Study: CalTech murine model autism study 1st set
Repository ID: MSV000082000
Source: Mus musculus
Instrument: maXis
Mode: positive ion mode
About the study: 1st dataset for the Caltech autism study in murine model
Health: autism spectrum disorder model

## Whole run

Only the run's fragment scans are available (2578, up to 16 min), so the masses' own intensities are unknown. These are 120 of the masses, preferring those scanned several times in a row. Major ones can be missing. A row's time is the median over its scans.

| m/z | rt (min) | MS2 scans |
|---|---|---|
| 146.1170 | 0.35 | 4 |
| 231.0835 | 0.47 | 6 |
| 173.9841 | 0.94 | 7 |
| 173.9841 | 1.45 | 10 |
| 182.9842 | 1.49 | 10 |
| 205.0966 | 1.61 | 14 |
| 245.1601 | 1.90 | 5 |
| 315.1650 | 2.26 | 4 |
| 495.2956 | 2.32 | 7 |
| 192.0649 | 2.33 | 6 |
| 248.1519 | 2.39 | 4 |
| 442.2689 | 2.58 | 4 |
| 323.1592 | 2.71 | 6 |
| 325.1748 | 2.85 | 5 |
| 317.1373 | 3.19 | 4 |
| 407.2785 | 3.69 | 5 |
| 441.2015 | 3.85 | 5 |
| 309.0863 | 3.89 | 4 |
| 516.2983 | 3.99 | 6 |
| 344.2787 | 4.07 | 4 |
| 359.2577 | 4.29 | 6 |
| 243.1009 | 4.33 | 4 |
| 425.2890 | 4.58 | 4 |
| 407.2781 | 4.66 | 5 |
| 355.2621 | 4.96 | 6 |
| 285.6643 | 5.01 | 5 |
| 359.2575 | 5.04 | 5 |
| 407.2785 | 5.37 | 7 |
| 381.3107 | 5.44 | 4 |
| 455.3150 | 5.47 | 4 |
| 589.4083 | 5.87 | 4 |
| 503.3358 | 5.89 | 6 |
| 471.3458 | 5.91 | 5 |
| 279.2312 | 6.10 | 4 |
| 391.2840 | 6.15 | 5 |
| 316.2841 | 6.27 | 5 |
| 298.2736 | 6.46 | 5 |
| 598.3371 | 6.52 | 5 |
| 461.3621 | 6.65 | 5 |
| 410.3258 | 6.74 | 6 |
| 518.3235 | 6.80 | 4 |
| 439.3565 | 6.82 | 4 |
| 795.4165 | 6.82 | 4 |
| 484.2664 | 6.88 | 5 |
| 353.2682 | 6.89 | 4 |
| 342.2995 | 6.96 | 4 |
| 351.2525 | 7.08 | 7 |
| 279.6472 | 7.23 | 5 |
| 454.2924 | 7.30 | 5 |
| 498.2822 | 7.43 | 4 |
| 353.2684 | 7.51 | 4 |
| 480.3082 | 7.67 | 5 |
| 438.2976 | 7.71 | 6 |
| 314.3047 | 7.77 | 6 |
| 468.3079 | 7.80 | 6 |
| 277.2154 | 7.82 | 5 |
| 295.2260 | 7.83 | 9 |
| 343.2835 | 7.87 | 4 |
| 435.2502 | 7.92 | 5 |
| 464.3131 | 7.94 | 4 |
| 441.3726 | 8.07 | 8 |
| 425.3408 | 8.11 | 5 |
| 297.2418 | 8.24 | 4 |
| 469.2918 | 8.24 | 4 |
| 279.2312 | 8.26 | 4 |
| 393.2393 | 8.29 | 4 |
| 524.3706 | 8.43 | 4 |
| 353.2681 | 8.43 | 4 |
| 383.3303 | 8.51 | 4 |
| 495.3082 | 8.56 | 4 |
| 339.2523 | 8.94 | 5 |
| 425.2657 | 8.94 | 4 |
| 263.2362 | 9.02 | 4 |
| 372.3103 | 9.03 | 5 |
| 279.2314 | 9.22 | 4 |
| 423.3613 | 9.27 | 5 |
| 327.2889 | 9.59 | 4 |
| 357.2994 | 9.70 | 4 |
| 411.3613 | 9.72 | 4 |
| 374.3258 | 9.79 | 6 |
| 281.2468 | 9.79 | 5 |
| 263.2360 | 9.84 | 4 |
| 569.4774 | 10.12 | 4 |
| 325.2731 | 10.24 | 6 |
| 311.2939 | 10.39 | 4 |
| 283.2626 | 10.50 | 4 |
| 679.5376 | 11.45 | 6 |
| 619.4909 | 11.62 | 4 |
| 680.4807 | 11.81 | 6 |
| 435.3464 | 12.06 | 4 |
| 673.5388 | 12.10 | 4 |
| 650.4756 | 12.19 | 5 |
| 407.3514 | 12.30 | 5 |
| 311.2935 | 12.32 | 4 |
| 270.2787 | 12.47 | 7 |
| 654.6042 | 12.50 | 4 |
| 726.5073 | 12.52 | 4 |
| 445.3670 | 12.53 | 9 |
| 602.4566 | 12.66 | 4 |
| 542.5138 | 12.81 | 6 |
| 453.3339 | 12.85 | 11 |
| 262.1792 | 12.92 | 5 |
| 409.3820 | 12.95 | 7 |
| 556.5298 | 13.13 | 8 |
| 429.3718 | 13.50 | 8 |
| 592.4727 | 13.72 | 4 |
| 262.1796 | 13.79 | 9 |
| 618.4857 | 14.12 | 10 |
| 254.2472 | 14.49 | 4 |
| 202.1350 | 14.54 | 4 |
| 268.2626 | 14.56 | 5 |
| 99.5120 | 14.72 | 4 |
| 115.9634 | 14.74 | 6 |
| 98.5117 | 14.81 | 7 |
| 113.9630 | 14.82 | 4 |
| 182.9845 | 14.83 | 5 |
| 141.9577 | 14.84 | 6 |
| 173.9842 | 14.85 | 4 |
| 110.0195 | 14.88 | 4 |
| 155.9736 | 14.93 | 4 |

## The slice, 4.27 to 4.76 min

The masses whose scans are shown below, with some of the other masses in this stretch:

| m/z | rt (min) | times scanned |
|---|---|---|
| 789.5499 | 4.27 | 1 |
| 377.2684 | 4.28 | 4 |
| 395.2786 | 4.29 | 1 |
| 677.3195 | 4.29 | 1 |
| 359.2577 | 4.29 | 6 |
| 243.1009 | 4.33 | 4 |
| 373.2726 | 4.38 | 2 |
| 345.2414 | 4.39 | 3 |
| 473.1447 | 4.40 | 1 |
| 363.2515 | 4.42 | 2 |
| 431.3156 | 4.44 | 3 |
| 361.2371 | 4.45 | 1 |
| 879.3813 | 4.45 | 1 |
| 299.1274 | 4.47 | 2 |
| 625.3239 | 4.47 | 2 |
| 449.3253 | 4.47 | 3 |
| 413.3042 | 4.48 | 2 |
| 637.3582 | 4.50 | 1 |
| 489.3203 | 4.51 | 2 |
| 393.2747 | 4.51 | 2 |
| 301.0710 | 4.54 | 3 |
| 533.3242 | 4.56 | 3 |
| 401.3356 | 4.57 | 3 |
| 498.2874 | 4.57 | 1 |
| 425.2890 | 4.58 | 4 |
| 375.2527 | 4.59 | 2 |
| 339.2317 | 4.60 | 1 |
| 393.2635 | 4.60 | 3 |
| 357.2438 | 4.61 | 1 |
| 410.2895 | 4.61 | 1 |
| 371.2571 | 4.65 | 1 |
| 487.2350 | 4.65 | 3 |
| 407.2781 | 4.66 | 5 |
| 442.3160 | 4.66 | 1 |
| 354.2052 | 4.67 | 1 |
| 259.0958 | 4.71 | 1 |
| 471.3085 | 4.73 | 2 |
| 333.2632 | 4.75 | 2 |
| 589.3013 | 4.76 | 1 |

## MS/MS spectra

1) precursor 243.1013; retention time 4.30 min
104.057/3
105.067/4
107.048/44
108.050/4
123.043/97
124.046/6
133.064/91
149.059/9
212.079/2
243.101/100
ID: [M+H]+, C15H14O3, C1Oc2cc(O)ccc2CC1c1ccc(O)cc1, Equol [level 2].
Assigned peaks: m/z 107.048 C7H7O+ hydroxybenzyl; m/z 123.043 C7H7O2+; m/z 133.064 C9H9O+; m/z 149.059 C9H9O2+ (piece *C1COc2cc(O)ccc2C1); m/z 243.101 precursor

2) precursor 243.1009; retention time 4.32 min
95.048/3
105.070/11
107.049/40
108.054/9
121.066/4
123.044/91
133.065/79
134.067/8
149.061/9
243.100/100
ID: [M+H]+ of Equol (C15H14O3); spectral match. Oc1ccc(C2COc3cc(O)ccc3C2)cc1.
Assigned peaks: m/z 95.048 C6H7O+ (piece *c1ccc(O)cc1); m/z 105.070 C8H9+; m/z 107.049 C7H7O+ hydroxybenzyl; m/z 123.044 C7H7O2+; m/z 133.065 C9H9O+; m/z 243.100 precursor

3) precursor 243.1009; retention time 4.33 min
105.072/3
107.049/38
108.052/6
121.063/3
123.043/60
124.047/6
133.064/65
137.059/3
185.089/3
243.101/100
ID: Putatively Equol (C15H14O3, [M+H]+): Oc1ccc(C2COc3cc(O)ccc3C2)cc1.
Assigned peaks: m/z 107.049 C7H7O+ hydroxybenzyl; m/z 121.063 C8H9O+; m/z 123.043 C7H7O2+; m/z 133.064 C9H9O+; m/z 137.059 C8H9O2+; m/z 243.101 precursor

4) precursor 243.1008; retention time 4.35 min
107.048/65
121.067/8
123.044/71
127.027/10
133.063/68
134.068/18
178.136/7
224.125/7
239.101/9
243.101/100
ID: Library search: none. Formula: undetermined. Small ions: 123.044 C7H7O2+, 107.048 C7H7O+.

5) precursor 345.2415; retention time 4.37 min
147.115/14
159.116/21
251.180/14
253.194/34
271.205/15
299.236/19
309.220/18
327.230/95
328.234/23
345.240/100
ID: Composition C22H33O3+; not identified further. This ion alone may not settle the call.
Assigned peaks: m/z 159.116 C12H15+; m/z 253.194 C19H25+ (loss of C3H8O3); m/z 271.205 C19H27O+ (loss of C3H6O2); m/z 299.236 C21H31O+ (loss of CH2O2); m/z 309.220 C22H29O+ (loss of 2 H2O); m/z 327.230 C22H31O2+ (loss of H2O); m/z 345.240 precursor

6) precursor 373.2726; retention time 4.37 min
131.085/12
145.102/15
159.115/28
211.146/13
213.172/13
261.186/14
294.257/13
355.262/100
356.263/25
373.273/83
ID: Composition C24H37O3+; not identified further.

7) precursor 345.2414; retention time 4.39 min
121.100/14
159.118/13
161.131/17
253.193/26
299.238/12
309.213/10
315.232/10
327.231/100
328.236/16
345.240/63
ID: Ion formula probably C22H33O3+. This ion alone may not settle the call.
Assigned peaks: m/z 121.100 C9H13+; m/z 161.131 C12H17+; m/z 315.232 C21H31O2+ (loss of CH2O); m/z 327.231 C22H31O2+ (loss of H2O); m/z 345.240 precursor

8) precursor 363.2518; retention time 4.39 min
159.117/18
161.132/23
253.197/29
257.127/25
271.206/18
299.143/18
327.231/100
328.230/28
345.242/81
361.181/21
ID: Composition C22H35O4+; not identified further. This scan alone may not settle the call.

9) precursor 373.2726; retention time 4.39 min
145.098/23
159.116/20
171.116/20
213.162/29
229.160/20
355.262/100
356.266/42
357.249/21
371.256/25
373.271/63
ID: Composition C24H37O3+; not identified further.

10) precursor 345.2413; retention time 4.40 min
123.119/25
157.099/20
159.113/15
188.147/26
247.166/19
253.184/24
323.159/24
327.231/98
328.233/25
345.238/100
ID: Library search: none. Ranked ion formulas (unconfirmed): C22H33O3+, score 0.53. Mass differences fit H2O to 327.231.

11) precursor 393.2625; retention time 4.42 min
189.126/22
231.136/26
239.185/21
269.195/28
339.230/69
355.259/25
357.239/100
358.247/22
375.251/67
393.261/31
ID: Ion C23H37O5+, likely [M+H]+ of C23H36O5; structure open.

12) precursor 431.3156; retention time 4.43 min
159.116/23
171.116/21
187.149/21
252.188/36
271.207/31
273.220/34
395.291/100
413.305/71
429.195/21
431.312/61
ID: Ion formula probably C27H43O4+.

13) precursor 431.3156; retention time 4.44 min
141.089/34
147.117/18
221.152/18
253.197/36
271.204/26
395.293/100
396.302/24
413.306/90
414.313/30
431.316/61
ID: Composition C27H43O4+; not identified further.

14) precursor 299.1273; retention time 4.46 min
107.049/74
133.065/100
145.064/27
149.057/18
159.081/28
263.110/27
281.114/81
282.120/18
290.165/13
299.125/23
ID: [M+H]+ of C18H18O4; best candidate, uncertain: Enterolactone, O=C1OCC(Cc2cccc(O)c2)C1Cc1cccc(O)c1. Class: Furanoid lignans.
Structure candidates for C18H18O4 [M+H]+, most likely first: Enterolactone, O=C1OCC(Cc2cccc(O)c2)C1Cc1cccc(O)c1, p=0.58; 3,4-bis[(4-hydroxyphenyl)methyl]oxolan-2-one, O=C1OCC(Cc2ccc(O)cc2)C1Cc1ccc(O)cc1, p=0.05; none of these, p=0.37
Assigned peaks: m/z 107.049 C7H7O+; m/z 133.065 C9H9O+; m/z 145.064 C10H9O+; m/z 299.125 precursor

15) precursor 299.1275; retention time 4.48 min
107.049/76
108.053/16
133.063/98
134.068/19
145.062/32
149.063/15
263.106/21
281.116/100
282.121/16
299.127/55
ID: [M+H]+ of C18H18O4; best candidate, uncertain: Enterolactone, O=C1OCC(Cc2cccc(O)c2)C1Cc1cccc(O)c1.
Structure candidates for C18H18O4 [M+H]+, most likely first: Enterolactone, O=C1OCC(Cc2cccc(O)c2)C1Cc1cccc(O)c1, p=0.58; 3,4-bis[(4-hydroxyphenyl)methyl]oxolan-2-one, O=C1OCC(Cc2ccc(O)cc2)C1Cc1ccc(O)cc1, p=0.05; none of these, p=0.37
Assigned peaks: m/z 107.049 C7H7O+; m/z 133.063 C9H9O+; m/z 263.106 C18H15O2+ (loss of 2 H2O); m/z 281.116 C18H17O3+ (loss of H2O); m/z 299.127 precursor

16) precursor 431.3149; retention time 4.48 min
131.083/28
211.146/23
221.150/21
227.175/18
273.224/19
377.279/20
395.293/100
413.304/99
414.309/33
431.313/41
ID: Composition C27H43O4+; not identified further.

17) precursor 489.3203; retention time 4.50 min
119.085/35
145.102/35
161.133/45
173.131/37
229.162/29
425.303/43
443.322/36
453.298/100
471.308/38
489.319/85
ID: Composition C29H45O6+; not identified further. This scan alone may not settle the call.

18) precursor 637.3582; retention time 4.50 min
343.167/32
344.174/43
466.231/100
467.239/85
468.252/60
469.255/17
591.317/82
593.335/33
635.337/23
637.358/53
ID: Ion formula probably C35H49N4O7+.
Assigned peaks: m/z 343.167 C24H23O2+; m/z 344.174 C22H22N3O+; m/z 466.231 C26H32N3O5+; m/z 637.358 precursor

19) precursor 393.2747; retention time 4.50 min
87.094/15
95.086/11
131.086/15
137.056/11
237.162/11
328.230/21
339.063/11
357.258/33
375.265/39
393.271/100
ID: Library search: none. Formula: undetermined.

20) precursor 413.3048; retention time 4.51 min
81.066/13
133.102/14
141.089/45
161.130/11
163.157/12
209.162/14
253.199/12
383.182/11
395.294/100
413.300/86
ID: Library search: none. Formula: undetermined. Mass differences fit H2O to 395.294.

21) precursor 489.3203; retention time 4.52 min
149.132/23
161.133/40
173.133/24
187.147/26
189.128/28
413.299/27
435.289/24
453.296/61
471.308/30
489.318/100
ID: Composition C29H45O6+; not identified further.

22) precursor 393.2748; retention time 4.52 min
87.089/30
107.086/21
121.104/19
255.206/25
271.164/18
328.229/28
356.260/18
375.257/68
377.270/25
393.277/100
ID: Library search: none. Formula: undetermined. Small ions: 107.086 C8H11+.

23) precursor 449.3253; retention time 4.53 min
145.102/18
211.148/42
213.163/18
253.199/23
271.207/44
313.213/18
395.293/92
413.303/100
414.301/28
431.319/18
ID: Composition C27H45O5+; not identified further.

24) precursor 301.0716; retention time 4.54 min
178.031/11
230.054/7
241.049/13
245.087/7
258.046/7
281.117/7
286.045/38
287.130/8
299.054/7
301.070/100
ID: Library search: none. Formula: undetermined. Mass differences fit C2H4O2 to 241.049.

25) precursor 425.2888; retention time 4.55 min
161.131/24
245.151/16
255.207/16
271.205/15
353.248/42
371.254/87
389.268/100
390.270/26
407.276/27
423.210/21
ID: Ion C24H41O6+, likely [M+H]+ of C24H40O6; structure open.

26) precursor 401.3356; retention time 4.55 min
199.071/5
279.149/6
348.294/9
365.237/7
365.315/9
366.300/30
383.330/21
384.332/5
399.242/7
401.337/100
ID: Ion formula probably C22H45N2O4+. This scan alone may not settle the call.

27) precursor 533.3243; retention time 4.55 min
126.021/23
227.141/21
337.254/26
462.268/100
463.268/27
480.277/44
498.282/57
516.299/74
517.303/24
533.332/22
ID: Composition C26H49N2O7S+; not identified further.

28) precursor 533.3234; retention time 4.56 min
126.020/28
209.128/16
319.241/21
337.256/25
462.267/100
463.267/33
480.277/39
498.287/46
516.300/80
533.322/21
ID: Composition C26H49N2O7S+; not identified further.

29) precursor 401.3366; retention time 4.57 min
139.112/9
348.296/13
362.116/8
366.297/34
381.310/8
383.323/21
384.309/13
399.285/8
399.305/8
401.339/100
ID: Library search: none. Formula: undetermined. Mass differences fit NH3 to 384.309.

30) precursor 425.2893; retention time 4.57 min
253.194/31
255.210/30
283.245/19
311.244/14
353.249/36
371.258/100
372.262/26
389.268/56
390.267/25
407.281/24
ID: Ion formula probably C24H41O6+. This spectrum alone may not be enough to confirm it.

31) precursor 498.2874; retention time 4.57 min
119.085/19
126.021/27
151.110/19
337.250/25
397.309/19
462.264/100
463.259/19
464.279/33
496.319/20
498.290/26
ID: Composition C26H44NO6S+; not identified further. May be an in-source fragment.

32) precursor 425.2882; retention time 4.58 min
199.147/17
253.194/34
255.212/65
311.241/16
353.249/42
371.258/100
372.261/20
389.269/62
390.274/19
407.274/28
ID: Ion formula probably C24H41O6+. This ion alone may not settle the call.

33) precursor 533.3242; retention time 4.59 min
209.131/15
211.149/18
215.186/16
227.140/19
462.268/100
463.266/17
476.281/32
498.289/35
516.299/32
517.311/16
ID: Composition C26H49N2O7S+; not identified further.

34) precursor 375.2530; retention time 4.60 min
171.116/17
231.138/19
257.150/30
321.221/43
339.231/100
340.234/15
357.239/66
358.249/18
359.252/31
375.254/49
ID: Comes out with scan 11, and together they fit one molecule, C23H36O5, as [M+H]+ there and [M+H-H2O]+ here. That would make the ion C23H35O4+.
Structure candidates for C23H34O4 [M+H]+, most likely first: Digitoxigenin, CC12CCC(O)CC1CCC1C2CCC2(C)C(C3=CC(=O)OC3)CCC12O, p=0.05; CC12CCC(O)CC1CCC1C2CC(O)C2(C)C(C3=CC(=O)OC3)CCC12, p=0.04; CC12CCC(O)CC1CCC1(O)C2CCC2(C)C(C3=CC(=O)OC3)CCC21, p=0.04; CC(CC(=O)O)C1CCC2C3C(=O)CC4CC(=O)CCC4(C)C3CCC12C, p=0.04; Calcitroate, C=C1C(=CC=C2CCCC3(C)C2CCC3C(C)CC(=O)O)CC(O)CC1O, p=0.04; none of these, p=0.79
Assigned peaks: m/z 171.116 C13H15+; m/z 321.221 C23H29O+ (loss of 3 H2O); m/z 339.231 C23H31O2+ (loss of 2 H2O); m/z 358.249 C23H34O3+•; m/z 375.254 precursor

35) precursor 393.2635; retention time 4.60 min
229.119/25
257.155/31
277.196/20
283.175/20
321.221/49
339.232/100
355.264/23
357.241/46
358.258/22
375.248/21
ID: Ion C23H37O5+, likely [M+H]+ of C23H36O5; structure open.

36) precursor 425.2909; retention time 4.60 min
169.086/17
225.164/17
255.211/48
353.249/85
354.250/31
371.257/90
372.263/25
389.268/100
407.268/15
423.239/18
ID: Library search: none. Formula: undetermined. Mass differences fit 2 H2O to 389.268.

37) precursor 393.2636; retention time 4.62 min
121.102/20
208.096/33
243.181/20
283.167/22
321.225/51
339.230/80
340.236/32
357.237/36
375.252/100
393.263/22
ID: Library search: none. Formula: undetermined. Mass differences fit H2O to 375.252, 3 H2O to 339.230.

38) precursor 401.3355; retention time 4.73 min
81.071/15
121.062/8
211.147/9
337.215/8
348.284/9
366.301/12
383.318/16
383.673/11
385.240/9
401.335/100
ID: Ion formula probably C22H45N2O4+. This scan alone may not settle the call.

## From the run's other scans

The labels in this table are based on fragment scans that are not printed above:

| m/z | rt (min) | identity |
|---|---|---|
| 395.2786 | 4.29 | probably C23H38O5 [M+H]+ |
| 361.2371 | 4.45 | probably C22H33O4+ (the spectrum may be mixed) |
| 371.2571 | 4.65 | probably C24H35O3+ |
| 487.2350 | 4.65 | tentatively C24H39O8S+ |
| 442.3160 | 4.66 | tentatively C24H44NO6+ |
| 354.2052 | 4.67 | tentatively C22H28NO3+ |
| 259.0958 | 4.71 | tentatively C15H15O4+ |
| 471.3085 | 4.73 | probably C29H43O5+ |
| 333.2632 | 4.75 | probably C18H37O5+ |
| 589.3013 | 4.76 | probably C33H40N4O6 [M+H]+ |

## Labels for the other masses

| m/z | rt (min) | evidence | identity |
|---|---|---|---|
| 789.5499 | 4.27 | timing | probably [2M+H]+ of the molecule that gives 395.2786 (C23H38O5) |
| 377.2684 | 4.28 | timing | probably [M+H-H2O]+ of the molecule that gives 395.2786 (C23H38O5) |
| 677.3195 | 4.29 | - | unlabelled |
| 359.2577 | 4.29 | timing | probably [M+H-2H2O]+ of the molecule that gives 395.2786 (C23H38O5) |
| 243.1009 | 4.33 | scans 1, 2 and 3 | putatively Equol, C15H14O3 [M+H]+ |
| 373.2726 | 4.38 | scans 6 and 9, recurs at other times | probably C24H37O3+ (perhaps background, or a peak's tail) |
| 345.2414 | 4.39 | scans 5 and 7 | probably C22H33O3+ |
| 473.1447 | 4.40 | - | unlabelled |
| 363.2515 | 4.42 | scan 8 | probably C22H35O4+ |
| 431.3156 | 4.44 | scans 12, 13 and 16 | tentatively C27H43O4+ |
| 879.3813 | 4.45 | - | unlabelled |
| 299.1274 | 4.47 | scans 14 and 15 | tentatively Enterolactone, C18H18O4 [M+H]+ |
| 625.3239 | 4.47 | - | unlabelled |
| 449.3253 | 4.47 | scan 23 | probably C27H45O5+ |
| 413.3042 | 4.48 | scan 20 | unlabelled |
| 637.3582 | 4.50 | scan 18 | tentatively C35H49N4O7+ |
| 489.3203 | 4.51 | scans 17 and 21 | probably C29H45O6+ |
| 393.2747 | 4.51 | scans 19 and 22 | unlabelled |
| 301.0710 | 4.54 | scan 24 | unlabelled |
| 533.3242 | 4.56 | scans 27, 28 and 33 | probably C26H49N2O7S+ |
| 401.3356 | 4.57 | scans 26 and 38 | tentatively C22H45N2O4+ |
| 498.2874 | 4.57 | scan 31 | probably C26H44NO6S+ |
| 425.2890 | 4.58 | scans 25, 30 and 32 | probably C24H40O6 [M+H]+ |
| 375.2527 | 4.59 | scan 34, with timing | probably [M+H-H2O]+ of the molecule that gives 393.2635 (C23H36O5) |
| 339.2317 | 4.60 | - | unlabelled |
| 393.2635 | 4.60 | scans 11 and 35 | probably C23H36O5 [M+H]+ |
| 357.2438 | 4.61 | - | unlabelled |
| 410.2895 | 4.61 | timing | probably [M+NH4]+ of the molecule that gives 393.2635 (C23H36O5) |
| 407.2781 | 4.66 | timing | probably [M+H-H2O]+ of the molecule that gives 425.2890 (C24H40O6) |

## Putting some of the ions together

- At 4.29 min, 4 masses probably come from one molecule, C23H38O5: 395.2786 [M+H]+, 377.2684 [M+H-H2O]+, 359.2577 [M+H-2H2O]+ and 789.5499 [2M+H]+.
- At 4.58 min, 2 masses probably come from one molecule, C24H40O6: 425.2890 [M+H]+ and 407.2781 [M+H-H2O]+.
- At 4.60 min, 3 masses probably come from one molecule, C23H36O5: 393.2635 [M+H]+, 410.2895 [M+NH4]+ and 375.2527 [M+H-H2O]+.